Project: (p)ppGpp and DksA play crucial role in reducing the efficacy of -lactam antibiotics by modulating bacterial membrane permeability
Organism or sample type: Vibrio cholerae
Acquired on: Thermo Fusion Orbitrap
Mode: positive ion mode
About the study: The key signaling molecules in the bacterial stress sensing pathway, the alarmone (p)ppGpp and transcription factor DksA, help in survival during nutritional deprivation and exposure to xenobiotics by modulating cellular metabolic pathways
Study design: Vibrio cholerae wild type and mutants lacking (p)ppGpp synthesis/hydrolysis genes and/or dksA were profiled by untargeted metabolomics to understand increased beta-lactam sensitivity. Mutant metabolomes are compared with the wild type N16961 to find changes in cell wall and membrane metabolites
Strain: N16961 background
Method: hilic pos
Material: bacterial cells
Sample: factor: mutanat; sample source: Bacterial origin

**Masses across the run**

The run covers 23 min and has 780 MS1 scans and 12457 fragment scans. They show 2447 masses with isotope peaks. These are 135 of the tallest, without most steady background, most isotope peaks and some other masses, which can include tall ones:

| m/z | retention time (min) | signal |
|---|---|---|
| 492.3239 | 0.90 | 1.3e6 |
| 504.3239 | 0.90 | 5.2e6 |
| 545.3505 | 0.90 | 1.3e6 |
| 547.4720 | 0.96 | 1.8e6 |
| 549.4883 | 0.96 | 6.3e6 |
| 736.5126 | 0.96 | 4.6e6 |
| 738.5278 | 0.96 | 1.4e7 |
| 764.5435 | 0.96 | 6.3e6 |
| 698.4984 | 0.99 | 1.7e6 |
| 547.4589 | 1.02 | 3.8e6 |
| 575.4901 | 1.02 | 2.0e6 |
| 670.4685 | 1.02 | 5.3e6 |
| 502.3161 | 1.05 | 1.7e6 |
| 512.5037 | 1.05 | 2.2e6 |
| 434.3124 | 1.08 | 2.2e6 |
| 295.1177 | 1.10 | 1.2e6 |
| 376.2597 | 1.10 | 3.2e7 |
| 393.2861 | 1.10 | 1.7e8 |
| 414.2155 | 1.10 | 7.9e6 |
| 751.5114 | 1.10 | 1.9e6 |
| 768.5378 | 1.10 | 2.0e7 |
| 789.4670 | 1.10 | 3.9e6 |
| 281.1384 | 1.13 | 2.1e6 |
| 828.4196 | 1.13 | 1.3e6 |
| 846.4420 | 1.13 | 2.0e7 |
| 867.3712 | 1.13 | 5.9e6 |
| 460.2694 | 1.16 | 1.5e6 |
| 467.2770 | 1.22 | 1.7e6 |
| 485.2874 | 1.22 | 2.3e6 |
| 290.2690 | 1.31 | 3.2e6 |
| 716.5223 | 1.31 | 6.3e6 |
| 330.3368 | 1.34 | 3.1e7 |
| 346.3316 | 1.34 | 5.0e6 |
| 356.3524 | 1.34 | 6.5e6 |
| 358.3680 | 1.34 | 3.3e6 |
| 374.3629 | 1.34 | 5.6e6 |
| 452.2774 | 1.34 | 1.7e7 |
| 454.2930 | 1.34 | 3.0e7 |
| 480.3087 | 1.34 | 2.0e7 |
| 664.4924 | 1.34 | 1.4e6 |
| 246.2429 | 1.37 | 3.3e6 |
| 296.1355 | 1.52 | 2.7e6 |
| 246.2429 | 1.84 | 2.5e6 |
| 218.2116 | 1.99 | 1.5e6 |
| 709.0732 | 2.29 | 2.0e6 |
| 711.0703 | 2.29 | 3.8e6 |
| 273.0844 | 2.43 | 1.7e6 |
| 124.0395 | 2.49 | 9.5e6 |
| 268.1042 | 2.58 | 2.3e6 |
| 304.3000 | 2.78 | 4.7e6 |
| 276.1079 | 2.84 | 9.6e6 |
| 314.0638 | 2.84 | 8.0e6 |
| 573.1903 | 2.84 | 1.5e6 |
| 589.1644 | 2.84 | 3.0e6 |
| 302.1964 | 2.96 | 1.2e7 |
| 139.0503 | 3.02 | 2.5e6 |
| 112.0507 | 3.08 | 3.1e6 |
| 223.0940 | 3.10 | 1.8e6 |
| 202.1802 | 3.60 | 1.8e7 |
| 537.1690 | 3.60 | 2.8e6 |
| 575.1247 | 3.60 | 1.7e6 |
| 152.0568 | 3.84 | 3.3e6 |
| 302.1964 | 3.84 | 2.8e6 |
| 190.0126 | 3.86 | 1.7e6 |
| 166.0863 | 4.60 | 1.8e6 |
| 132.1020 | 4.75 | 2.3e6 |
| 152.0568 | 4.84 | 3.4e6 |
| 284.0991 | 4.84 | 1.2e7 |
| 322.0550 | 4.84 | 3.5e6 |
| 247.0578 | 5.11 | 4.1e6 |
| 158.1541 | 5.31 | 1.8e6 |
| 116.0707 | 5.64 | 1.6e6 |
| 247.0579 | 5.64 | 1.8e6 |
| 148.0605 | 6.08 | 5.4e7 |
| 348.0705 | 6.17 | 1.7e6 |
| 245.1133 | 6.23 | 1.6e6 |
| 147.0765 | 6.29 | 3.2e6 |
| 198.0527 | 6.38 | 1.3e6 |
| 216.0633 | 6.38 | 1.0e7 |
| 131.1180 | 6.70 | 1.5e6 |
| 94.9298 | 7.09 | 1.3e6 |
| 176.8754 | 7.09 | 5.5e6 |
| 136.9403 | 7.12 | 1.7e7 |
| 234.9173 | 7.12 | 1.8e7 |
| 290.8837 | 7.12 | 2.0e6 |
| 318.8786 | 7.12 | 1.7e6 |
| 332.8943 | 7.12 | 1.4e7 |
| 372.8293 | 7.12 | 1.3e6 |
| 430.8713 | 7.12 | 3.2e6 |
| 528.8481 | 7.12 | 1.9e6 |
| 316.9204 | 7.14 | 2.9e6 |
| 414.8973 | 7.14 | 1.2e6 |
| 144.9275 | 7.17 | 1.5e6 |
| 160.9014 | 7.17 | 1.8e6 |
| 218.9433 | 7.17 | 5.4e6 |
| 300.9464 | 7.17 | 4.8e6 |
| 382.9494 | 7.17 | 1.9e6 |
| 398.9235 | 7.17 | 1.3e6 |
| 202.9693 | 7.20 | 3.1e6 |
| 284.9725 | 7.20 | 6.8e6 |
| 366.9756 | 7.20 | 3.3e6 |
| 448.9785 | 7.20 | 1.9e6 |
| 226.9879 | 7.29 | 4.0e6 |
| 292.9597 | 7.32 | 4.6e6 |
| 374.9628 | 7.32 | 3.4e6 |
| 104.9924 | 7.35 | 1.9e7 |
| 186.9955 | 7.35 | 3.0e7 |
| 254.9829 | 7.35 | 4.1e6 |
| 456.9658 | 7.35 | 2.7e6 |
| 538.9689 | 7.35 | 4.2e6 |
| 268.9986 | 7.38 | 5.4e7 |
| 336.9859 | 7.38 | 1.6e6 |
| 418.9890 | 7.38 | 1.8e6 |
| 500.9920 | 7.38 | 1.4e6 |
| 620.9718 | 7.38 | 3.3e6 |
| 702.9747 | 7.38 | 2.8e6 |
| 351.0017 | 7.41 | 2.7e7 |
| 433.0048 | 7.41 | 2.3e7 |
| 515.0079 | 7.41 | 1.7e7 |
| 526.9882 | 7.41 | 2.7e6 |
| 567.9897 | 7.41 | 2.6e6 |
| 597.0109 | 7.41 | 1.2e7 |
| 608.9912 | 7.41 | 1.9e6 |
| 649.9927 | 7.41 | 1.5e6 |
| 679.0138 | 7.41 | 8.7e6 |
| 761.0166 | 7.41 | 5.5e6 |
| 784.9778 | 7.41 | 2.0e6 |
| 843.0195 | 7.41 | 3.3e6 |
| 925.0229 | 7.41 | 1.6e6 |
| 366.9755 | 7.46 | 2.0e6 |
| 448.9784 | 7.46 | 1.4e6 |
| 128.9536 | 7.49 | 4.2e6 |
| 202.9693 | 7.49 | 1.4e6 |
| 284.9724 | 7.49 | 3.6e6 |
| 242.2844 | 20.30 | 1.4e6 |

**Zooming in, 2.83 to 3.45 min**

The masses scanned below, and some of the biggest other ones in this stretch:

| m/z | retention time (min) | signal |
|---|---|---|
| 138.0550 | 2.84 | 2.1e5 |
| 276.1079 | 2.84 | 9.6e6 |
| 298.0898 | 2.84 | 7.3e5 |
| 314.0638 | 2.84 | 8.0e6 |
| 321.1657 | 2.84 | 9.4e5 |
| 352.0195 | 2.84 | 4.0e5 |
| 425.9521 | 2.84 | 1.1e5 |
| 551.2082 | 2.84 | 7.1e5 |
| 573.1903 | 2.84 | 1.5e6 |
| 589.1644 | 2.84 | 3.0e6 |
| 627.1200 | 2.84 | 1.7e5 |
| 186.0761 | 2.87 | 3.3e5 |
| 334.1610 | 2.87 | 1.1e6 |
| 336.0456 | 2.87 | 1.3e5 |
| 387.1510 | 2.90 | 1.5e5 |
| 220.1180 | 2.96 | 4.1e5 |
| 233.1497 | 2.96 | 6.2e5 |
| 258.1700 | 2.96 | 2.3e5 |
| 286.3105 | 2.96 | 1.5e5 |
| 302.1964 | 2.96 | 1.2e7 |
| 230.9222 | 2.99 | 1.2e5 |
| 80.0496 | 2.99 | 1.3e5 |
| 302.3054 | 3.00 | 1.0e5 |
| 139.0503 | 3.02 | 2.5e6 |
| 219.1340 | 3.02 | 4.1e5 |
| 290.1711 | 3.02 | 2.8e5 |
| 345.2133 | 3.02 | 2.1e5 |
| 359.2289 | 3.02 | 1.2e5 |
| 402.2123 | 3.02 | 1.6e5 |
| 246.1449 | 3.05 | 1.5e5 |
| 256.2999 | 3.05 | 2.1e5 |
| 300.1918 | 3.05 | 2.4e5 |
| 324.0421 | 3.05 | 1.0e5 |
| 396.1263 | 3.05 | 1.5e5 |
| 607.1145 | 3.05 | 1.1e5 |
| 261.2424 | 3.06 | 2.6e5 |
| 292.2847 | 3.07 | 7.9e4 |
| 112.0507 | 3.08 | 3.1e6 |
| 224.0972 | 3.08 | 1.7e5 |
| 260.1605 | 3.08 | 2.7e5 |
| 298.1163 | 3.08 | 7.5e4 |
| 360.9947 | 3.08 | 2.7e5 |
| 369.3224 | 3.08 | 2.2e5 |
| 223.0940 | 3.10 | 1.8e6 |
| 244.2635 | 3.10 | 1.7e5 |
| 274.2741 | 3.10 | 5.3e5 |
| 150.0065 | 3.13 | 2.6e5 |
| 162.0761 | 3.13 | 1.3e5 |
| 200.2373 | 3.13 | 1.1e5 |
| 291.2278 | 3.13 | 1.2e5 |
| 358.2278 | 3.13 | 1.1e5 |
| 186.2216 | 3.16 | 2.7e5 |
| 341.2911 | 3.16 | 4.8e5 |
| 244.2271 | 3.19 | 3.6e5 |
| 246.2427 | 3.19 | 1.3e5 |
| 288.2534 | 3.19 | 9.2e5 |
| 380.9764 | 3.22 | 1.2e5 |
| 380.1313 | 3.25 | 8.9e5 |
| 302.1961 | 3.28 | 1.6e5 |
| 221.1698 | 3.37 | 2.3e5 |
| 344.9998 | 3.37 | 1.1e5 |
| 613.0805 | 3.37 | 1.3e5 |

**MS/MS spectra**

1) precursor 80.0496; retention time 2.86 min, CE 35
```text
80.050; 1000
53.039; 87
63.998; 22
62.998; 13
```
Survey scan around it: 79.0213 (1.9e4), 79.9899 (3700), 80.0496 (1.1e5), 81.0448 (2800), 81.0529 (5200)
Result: The ion is C5H6N+. Possibly formed in the source.
Assigned peaks:
  80.050 precursor
  53.039 C4H5+

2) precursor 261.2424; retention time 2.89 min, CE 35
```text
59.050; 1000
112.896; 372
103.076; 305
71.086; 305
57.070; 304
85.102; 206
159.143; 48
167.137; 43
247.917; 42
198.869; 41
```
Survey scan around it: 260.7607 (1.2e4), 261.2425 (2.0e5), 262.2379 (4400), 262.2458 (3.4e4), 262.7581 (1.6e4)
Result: C15H33O3+; most likely C15H32O3 as [M+H]+. No structure assigned. Likely class: Organooxygen compounds.
Ranked candidates for C15H32O3 [M+H]+:
  1-[2-(2-methoxyethoxy)ethoxy]decane, CCCCCCCCCCOCCOCCOC: 45%
  something else: 55%
Assigned peaks:
  103.076 C5H11O2+
  85.102 C6H13+
  71.086 C5H11+
  59.050 C3H7O+
  57.070 C4H9+

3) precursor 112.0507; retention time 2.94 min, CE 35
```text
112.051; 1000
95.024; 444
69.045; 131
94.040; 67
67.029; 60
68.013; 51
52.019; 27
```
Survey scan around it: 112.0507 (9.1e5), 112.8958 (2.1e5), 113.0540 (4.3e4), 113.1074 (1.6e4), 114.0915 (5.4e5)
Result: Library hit: Cytosine; C4H5N3O; [M+H]+; N=c1ccnc(O)[nH]1. (Organoheterocyclic compounds > Diazines).
Assigned peaks:
  112.051 precursor
  95.024 C4H3N2O+
  94.040 C4H4N3+
  69.045 C3H5N2+
  68.013 C3H2NO+
  67.029 C3H3N2+
  52.019 C3H2N+

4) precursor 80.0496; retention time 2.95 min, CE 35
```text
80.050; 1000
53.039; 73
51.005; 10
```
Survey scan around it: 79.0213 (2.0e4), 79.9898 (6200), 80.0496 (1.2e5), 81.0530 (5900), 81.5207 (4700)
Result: The ion is C5H6N+. A better scan would help confirm this.
Assigned peaks:
  80.050 precursor
  53.039 C4H5+

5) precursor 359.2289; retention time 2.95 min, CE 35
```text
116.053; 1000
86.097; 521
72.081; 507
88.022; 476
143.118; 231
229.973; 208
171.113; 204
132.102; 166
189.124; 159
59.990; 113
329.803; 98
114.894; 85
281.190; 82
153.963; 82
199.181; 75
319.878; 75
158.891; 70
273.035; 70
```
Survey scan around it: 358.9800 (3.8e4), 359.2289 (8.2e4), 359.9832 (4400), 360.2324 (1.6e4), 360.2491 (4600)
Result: C16H31N4O5+; most likely C16H30N4O5 as [M+H]+. No structure assigned.

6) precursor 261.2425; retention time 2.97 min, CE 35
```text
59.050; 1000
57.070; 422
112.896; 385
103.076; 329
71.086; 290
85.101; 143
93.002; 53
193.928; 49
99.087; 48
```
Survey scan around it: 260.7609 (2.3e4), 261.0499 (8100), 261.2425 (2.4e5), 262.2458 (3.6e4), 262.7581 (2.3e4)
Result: C15H33O3+; most likely C15H32O3 as [M+H]+. No structure assigned. Likely class: Organooxygen compounds.
Ranked candidates for C15H32O3 [M+H]+:
  1-[2-(2-methoxyethoxy)ethoxy]decane, CCCCCCCCCCOCCOCCOC: 45%
  something else: 55%
Assigned peaks:
  103.076 C5H11O2+
  85.101 C6H13+
  71.086 C5H11+
  59.050 C3H7O+
  57.070 C4H9+

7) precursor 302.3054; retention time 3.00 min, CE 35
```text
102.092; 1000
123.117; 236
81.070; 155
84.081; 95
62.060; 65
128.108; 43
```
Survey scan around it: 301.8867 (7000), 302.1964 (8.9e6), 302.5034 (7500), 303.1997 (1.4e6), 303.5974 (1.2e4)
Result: The ion is C18H40NO2+.
Assigned peaks:
  123.117 C9H15+
  81.070 C6H9+

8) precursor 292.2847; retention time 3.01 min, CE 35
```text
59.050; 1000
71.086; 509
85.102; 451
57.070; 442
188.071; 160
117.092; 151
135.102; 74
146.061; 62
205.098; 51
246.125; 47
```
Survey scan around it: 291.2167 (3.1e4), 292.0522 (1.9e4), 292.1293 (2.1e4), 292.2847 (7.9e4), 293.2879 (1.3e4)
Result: C16H38NO3+; most likely C16H34O3 as [M+NH4]+. No structure assigned.
Assigned peaks:
  135.102 C6H15O3+
  117.092 C6H13O2+
  85.102 C6H13+
  71.086 C5H11+
  59.050 C3H7O+
  57.070 C4H9+

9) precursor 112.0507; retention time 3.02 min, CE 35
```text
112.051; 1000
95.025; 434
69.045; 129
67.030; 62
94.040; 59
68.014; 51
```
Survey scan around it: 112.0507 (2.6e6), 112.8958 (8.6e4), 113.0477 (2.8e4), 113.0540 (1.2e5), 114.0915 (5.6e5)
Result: Neutral formula C4H5N3O ([M+H]+); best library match Cytosine, SMILES n1ccc(=N)[nH]c1O. Class: Organoheterocyclic compounds > Diazines.
Assigned peaks:
  112.051 precursor
  95.025 C4H3N2O+
  94.040 C4H4N3+
  69.045 C3H5N2+
  68.014 C3H2NO+
  67.030 C3H3N2+

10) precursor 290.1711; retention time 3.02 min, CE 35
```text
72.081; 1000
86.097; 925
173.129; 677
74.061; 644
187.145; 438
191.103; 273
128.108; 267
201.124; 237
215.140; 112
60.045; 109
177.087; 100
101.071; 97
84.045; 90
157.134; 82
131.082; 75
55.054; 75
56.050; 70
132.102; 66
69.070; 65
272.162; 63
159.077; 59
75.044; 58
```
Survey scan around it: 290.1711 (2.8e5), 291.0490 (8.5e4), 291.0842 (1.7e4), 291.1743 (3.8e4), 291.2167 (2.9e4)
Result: C12H24N3O5+; most likely C12H23N3O5 as [M+H]+. No structure assigned.
Ranked candidates for C12H23N3O5 [M+H]+:
  Gly-Thr-Ile, CCC(C)C(NC(=O)C(NC(=O)CN)C(C)O)C(=O)O: 8%
  Ser-Ala-Ile, CCC(C)C(NC(=O)C(C)NC(=O)C(N)CO)C(=O)O: 4%
  Gly-Ile-Thr, CCC(C)C(NC(=O)CN)C(=O)NC(C(=O)O)C(C)O: 4%
  something else: 84%
Assigned peaks:
  272.162 C12H22N3O4+
  215.140 C10H19N2O3+
  201.124 C9H17N2O3+
  191.103 C7H15N2O4+
  187.145 C9H19N2O2+
  177.087 C6H13N2O4+
  173.129 C8H17N2O2+
  159.077 C6H11N2O3+
  157.134 C8H17N2O+
  132.102 C6H14NO2+
  131.082 C5H11N2O2+
  128.108 C7H14NO+
  101.071 C4H9N2O+
  86.097 C5H12N+
  84.045 C4H6NO+
  75.044 C3H7O2+
  74.061 C3H8NO+
  72.081 C4H10N+
  69.070 C5H9+
  60.045 C2H6NO+
  56.050 C3H6N+
  55.054 C4H7+

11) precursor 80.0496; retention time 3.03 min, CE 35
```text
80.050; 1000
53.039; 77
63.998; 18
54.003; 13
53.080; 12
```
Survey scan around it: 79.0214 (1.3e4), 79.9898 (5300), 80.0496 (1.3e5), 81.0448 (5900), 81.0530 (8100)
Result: The ion is C5H6N+. Possibly formed in the source.
Assigned peaks:
  80.050 precursor
  53.039 C4H5+

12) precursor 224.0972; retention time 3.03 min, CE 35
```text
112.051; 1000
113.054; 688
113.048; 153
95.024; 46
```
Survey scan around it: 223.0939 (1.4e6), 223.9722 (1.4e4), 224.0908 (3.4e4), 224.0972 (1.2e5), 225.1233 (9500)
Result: The ion is C8H11N6O2+. The selected precursor is its M+1 isotope peak.

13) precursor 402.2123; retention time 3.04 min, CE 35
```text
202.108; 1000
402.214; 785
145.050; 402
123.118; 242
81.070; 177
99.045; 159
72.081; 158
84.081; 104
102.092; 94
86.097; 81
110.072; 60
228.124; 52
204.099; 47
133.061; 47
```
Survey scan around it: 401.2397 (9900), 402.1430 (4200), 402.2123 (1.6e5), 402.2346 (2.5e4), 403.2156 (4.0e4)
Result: C19H32NO8+; most likely C19H31NO8 as [M+H]+. No structure assigned. Likely class: Carboxylic acids and derivatives.
Ranked candidates for C19H31NO8 [M+H]+:
  CC1(C)CC(OC(=O)CCC(=O)O)CC(C)(C)N1CCOC(=O)CCC(=O)O (in silico): 22%
  something else: 78%
Assigned peaks:
  402.214 precursor
  228.124 C11H18NO4+
  202.108 C9H16NO4+
  145.050 C6H9O4+
  123.118 C9H15+
  102.092 C5H12NO+
  99.045 C5H7O2+
  86.097 C5H12N+
  84.081 C5H10N+
  81.070 C6H9+
  72.081 C4H10N+

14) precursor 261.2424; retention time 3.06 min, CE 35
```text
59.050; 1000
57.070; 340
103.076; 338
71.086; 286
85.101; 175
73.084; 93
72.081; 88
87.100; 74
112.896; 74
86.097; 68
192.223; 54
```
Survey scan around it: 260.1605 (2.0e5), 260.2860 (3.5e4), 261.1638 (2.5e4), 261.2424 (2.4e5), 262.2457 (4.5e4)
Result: C15H33O3+; most likely C15H32O3 as [M+H]+. No structure assigned. Likely class: Organooxygen compounds.
Ranked candidates for C15H32O3 [M+H]+:
  1-[2-(2-methoxyethoxy)ethoxy]decane, CCCCCCCCCCOCCOCCOC: 45%
  something else: 55%
Assigned peaks:
  103.076 C5H11O2+
  85.101 C6H13+
  71.086 C5H11+
  59.050 C3H7O+
  57.070 C4H9+

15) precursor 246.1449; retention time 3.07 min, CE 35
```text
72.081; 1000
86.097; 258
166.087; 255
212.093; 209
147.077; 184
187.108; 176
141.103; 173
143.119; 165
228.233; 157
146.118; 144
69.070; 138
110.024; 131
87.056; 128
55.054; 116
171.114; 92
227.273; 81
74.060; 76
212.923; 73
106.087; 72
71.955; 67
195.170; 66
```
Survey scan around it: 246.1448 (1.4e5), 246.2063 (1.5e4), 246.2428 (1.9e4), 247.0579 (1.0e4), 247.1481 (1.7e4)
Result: C10H20N3O4+; most likely C10H19N3O4 as [M+H]+. No structure assigned. Likely class: Carboxylic acids and derivatives.
Assigned peaks:
  187.108 C8H15N2O3+
  171.114 C8H15N2O2+
  166.087 C9H12NO2+
  147.077 C5H11N2O3+
  146.118 C7H16NO2+
  143.119 C7H15N2O+
  141.103 C7H13N2O+
  110.024 C5H4NO2+
  106.087 C4H12NO2+
  87.056 C3H7N2O+
  86.097 C5H12N+
  74.060 C3H8NO+
  72.081 C4H10N+
  69.070 C5H9+
  55.054 C4H7+

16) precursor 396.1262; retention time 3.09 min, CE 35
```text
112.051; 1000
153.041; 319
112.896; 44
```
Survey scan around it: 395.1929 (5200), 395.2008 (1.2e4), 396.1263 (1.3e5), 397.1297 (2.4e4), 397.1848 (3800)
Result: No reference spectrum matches. Formula candidates: C14H26N3O6S2+ 0.20.

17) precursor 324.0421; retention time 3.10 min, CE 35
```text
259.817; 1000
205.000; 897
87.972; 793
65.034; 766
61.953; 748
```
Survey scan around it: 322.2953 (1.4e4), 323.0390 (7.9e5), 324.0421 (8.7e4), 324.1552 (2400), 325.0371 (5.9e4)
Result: Likely inorganic or metal-containing ion.

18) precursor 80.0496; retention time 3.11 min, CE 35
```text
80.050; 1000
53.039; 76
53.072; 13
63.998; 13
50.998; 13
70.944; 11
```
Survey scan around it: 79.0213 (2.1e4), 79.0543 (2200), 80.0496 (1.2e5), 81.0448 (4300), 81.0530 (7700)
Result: The ion is C5H6N+.
Assigned peaks:
  80.050 precursor
  53.039 C4H5+

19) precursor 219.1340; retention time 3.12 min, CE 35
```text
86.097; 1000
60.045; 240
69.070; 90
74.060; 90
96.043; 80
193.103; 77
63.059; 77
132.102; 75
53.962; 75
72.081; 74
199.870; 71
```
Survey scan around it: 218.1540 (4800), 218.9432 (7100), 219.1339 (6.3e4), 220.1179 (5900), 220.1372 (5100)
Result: C9H19N2O4+; most likely C9H18N2O4 as [M+H]+. No structure assigned. Likely class: Carboxylic acids and derivatives.
Ranked candidates for C9H18N2O4 [M+H]+:
  isoleucylserine, CCC(C)C(N)C(=O)NC(CO)C(=O)O: 26%
  Leu-Ser, CC(C)CC(N)C(=O)NC(CO)C(=O)O: 6%
  something else: 68%
Assigned peaks:
  132.102 C6H14NO2+
  86.097 C5H12N+
  74.060 C3H8NO+
  72.081 C4H10N+
  69.070 C5H9+
  60.045 C2H6NO+

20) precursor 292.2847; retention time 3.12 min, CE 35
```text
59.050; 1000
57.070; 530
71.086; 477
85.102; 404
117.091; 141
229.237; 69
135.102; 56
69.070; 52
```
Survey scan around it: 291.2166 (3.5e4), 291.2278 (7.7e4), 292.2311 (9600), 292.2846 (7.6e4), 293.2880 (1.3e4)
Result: C16H38NO3+; most likely C16H34O3 as [M+NH4]+. No structure assigned.
Assigned peaks:
  135.102 C6H15O3+
  117.091 C6H13O2+
  85.102 C6H13+
  71.086 C5H11+
  69.070 C5H9+
  59.050 C3H7O+
  57.070 C4H9+

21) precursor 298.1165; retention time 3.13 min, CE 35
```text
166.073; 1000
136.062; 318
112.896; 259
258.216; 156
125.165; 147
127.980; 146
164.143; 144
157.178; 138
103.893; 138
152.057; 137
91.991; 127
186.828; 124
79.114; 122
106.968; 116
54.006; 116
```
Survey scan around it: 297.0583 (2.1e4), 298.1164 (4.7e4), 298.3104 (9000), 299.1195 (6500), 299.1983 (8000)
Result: Best ion formula, uncertain: C11H21KN3O4+. Another ion of the same compound would help confirm this.

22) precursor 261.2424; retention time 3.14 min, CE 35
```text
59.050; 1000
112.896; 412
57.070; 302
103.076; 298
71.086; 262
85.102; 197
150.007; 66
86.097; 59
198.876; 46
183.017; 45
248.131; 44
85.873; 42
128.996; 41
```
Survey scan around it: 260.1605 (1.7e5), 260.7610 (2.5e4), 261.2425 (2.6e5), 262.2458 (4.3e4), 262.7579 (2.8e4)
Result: C15H33O3+; most likely C15H32O3 as [M+H]+. No structure assigned. Likely class: Organooxygen compounds.
Ranked candidates for C15H32O3 [M+H]+:
  1-[2-(2-methoxyethoxy)ethoxy]decane, CCCCCCCCCCOCCOCCOC: 45%
  something else: 55%
Assigned peaks:
  103.076 C5H11O2+
  85.102 C6H13+
  71.086 C5H11+
  59.050 C3H7O+
  57.070 C4H9+

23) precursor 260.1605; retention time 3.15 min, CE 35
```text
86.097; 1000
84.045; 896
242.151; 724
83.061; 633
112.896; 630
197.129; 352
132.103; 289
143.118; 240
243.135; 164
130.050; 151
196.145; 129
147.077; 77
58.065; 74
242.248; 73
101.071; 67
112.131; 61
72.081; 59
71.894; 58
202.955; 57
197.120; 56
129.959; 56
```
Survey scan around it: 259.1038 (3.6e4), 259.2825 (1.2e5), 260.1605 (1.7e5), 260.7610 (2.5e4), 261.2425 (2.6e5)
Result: C11H22N3O4+; most likely C11H21N3O4 as [M+H]+. No structure assigned. Likely class: Carboxylic acids and derivatives.
Ranked candidates for C11H21N3O4 [M+H]+:
  Gln-Ile, CCC(C)C(NC(=O)C(N)CCC(N)=O)C(=O)O: 13%
  Gln-Leu, CC(C)CC(NC(=O)C(N)CCC(N)=O)C(=O)O: 4%
  something else: 83%
Assigned peaks:
  243.135 C11H19N2O4+
  242.151 C11H20N3O3+
  197.129 C10H17N2O2+
  196.145 C10H18N3O+
  147.077 C5H11N2O3+
  143.118 C7H15N2O+
  132.103 C6H14NO2+
  130.050 C5H8NO3+
  101.071 C4H9N2O+
  86.097 C5H12N+
  84.045 C4H6NO+
  83.061 C4H7N2+
  72.081 C4H10N+
  58.065 C3H8N+

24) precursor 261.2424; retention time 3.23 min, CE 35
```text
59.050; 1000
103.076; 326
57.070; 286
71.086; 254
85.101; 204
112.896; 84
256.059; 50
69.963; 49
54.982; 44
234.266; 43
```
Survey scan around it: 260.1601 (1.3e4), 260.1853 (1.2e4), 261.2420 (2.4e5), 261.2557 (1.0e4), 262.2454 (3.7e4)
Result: C15H33O3+; most likely C15H32O3 as [M+H]+. No structure assigned. Likely class: Organooxygen compounds.
Ranked candidates for C15H32O3 [M+H]+:
  1-[2-(2-methoxyethoxy)ethoxy]decane, CCCCCCCCCCOCCOCCOC: 45%
  something else: 55%
Assigned peaks:
  103.076 C5H11O2+
  85.101 C6H13+
  71.086 C5H11+
  59.050 C3H7O+
  57.070 C4H9+

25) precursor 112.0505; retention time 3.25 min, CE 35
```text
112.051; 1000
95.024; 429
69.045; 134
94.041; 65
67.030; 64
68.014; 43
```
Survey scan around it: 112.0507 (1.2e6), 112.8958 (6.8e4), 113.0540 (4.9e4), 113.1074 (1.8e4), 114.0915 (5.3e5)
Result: Neutral formula C4H5N3O ([M+H]+); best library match Cytosine, SMILES N=c1ccnc(O)[nH]1. Belongs to Diazines.
Assigned peaks:
  112.051 precursor
  95.024 C4H3N2O+
  94.041 C4H4N3+
  69.045 C3H5N2+
  68.014 C3H2NO+
  67.030 C3H3N2+

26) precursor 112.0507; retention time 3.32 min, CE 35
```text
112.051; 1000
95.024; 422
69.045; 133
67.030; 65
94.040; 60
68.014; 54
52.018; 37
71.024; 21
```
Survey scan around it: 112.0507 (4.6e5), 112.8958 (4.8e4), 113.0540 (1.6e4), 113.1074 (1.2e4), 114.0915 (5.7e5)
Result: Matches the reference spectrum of Cytosine. Formula C4H5N3O, ion [M+H]+, structure N=c1ccnc(O)[nH]1. Class: Diazines.
Assigned peaks:
  112.051 precursor
  95.024 C4H3N2O+
  94.040 C4H4N3+
  71.024 C2H3N2O+
  69.045 C3H5N2+
  68.014 C3H2NO+
  67.030 C3H3N2+
  52.018 C3H2N+

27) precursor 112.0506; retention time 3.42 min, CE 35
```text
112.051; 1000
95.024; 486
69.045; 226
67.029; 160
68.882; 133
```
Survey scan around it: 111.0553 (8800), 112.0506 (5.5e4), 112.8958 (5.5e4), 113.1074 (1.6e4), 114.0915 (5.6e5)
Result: C4H6N3O+; most likely C4H5N3O as [M+H]+. No structure assigned.
Ranked candidates for C4H5N3O [M+H]+:
  Cytosine, N=c1ccnc(O)[nH]1: 16%
  something else: 84%
Assigned peaks:
  112.051 precursor
  95.024 C4H3N2O+
  69.045 C3H5N2+
  67.029 C3H3N2+

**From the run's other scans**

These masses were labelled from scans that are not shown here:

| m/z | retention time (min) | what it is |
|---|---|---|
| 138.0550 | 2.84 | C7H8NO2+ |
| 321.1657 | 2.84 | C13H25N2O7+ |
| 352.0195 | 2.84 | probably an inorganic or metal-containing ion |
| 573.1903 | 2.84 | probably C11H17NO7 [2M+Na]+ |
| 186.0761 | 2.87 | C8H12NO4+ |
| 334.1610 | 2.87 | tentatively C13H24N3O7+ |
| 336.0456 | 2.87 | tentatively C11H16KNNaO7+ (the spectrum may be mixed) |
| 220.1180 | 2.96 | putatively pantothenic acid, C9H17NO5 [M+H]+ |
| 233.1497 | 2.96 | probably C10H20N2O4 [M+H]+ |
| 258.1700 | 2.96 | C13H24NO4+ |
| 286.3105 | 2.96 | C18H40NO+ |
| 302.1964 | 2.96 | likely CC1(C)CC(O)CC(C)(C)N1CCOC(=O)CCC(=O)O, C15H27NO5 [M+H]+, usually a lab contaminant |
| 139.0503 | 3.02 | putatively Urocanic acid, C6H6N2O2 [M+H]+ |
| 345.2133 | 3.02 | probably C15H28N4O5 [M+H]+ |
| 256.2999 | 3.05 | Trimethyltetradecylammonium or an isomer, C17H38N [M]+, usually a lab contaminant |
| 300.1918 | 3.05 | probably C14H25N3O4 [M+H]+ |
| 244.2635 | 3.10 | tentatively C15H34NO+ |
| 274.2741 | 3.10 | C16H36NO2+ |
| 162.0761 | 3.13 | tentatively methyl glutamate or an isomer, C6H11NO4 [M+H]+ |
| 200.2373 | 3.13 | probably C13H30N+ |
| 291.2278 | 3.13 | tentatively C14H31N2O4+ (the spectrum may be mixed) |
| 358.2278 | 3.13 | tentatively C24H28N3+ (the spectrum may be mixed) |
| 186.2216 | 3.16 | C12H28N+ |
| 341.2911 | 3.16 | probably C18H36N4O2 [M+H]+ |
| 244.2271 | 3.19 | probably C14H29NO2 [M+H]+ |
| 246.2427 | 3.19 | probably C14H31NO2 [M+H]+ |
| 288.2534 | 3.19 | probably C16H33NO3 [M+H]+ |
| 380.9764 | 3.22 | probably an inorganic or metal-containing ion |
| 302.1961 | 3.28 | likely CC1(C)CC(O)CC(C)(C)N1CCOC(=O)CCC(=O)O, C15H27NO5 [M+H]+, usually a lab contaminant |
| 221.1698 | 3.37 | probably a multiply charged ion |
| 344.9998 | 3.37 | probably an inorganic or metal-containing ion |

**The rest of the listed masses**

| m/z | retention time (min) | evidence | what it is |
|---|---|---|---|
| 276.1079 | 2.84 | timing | probably [M+H]+ of the molecule that gives 573.1903 (C11H17NO7) |
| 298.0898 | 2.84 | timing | probably [M+Na]+ of the molecule that gives 573.1903 (C11H17NO7) |
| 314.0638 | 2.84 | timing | probably [M+K]+ of the molecule that gives 573.1903 (C11H17NO7) |
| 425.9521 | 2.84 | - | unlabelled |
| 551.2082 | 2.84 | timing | probably [2M+H]+ of the molecule that gives 573.1903 (C11H17NO7) |
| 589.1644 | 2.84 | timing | probably [2M+K]+ of the molecule that gives 573.1903 (C11H17NO7) |
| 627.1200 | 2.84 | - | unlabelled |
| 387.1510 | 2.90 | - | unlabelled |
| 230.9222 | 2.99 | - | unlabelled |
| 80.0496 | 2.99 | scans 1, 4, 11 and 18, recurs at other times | C5H6N+ (perhaps background, or a peak's tail) |
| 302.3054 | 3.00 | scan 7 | C18H40NO2+ |
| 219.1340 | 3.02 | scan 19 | probably C9H18N2O4 [M+H]+ |
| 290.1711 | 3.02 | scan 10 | probably C12H23N3O5 [M+H]+ |
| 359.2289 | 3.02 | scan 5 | probably C16H30N4O5 [M+H]+ |
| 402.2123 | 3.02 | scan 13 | probably C19H31NO8 [M+H]+ |
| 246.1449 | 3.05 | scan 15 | probably C10H19N3O4 [M+H]+ |
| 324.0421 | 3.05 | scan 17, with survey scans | probably an isotope peak of 323.0390 |
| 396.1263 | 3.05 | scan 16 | unlabelled |
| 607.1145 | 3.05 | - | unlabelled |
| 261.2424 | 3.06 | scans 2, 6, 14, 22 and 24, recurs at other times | probably C15H32O3 [M+H]+ (perhaps background, or a peak's tail) |
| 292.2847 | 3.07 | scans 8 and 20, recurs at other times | probably C16H34O3 [M+NH4]+ (perhaps background, or a peak's tail) |
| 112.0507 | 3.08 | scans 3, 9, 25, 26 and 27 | putatively Cytosine, C4H5N3O [M+H]+ |
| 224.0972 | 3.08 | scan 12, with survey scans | probably an isotope peak of 223.0940 |
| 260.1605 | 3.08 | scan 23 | probably C11H21N3O4 [M+H]+ |
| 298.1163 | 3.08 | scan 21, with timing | probably [M+K]+ of the molecule that gives 260.1605 (C11H21N3O4) |
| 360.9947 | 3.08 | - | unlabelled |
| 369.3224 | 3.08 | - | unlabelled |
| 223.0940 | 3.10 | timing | probably [2M+H]+ of the molecule that gives 112.0507 (putatively Cytosine) |
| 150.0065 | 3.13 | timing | probably [M+K]+ of the molecule that gives 112.0507 (putatively Cytosine) |
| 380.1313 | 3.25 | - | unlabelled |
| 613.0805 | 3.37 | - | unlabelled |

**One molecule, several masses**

- At 2.84 min, 6 masses probably come from one molecule, C11H17NO7: 573.1903 [2M+Na]+, 276.1079 [M+H]+, 298.0898 [M+Na]+, 314.0638 [M+K]+, 551.2082 [2M+H]+ and 589.1644 [2M+K]+.
- At 3.08 min, 3 masses probably come from one molecule, putatively Cytosine (C4H5N3O): 112.0507 [M+H]+, 150.0065 [M+K]+ and 223.0940 [2M+H]+.
- At 3.08 min, 2 masses probably come from one molecule, C11H21N3O4: 260.1605 [M+H]+ and 298.1163 [M+K]+.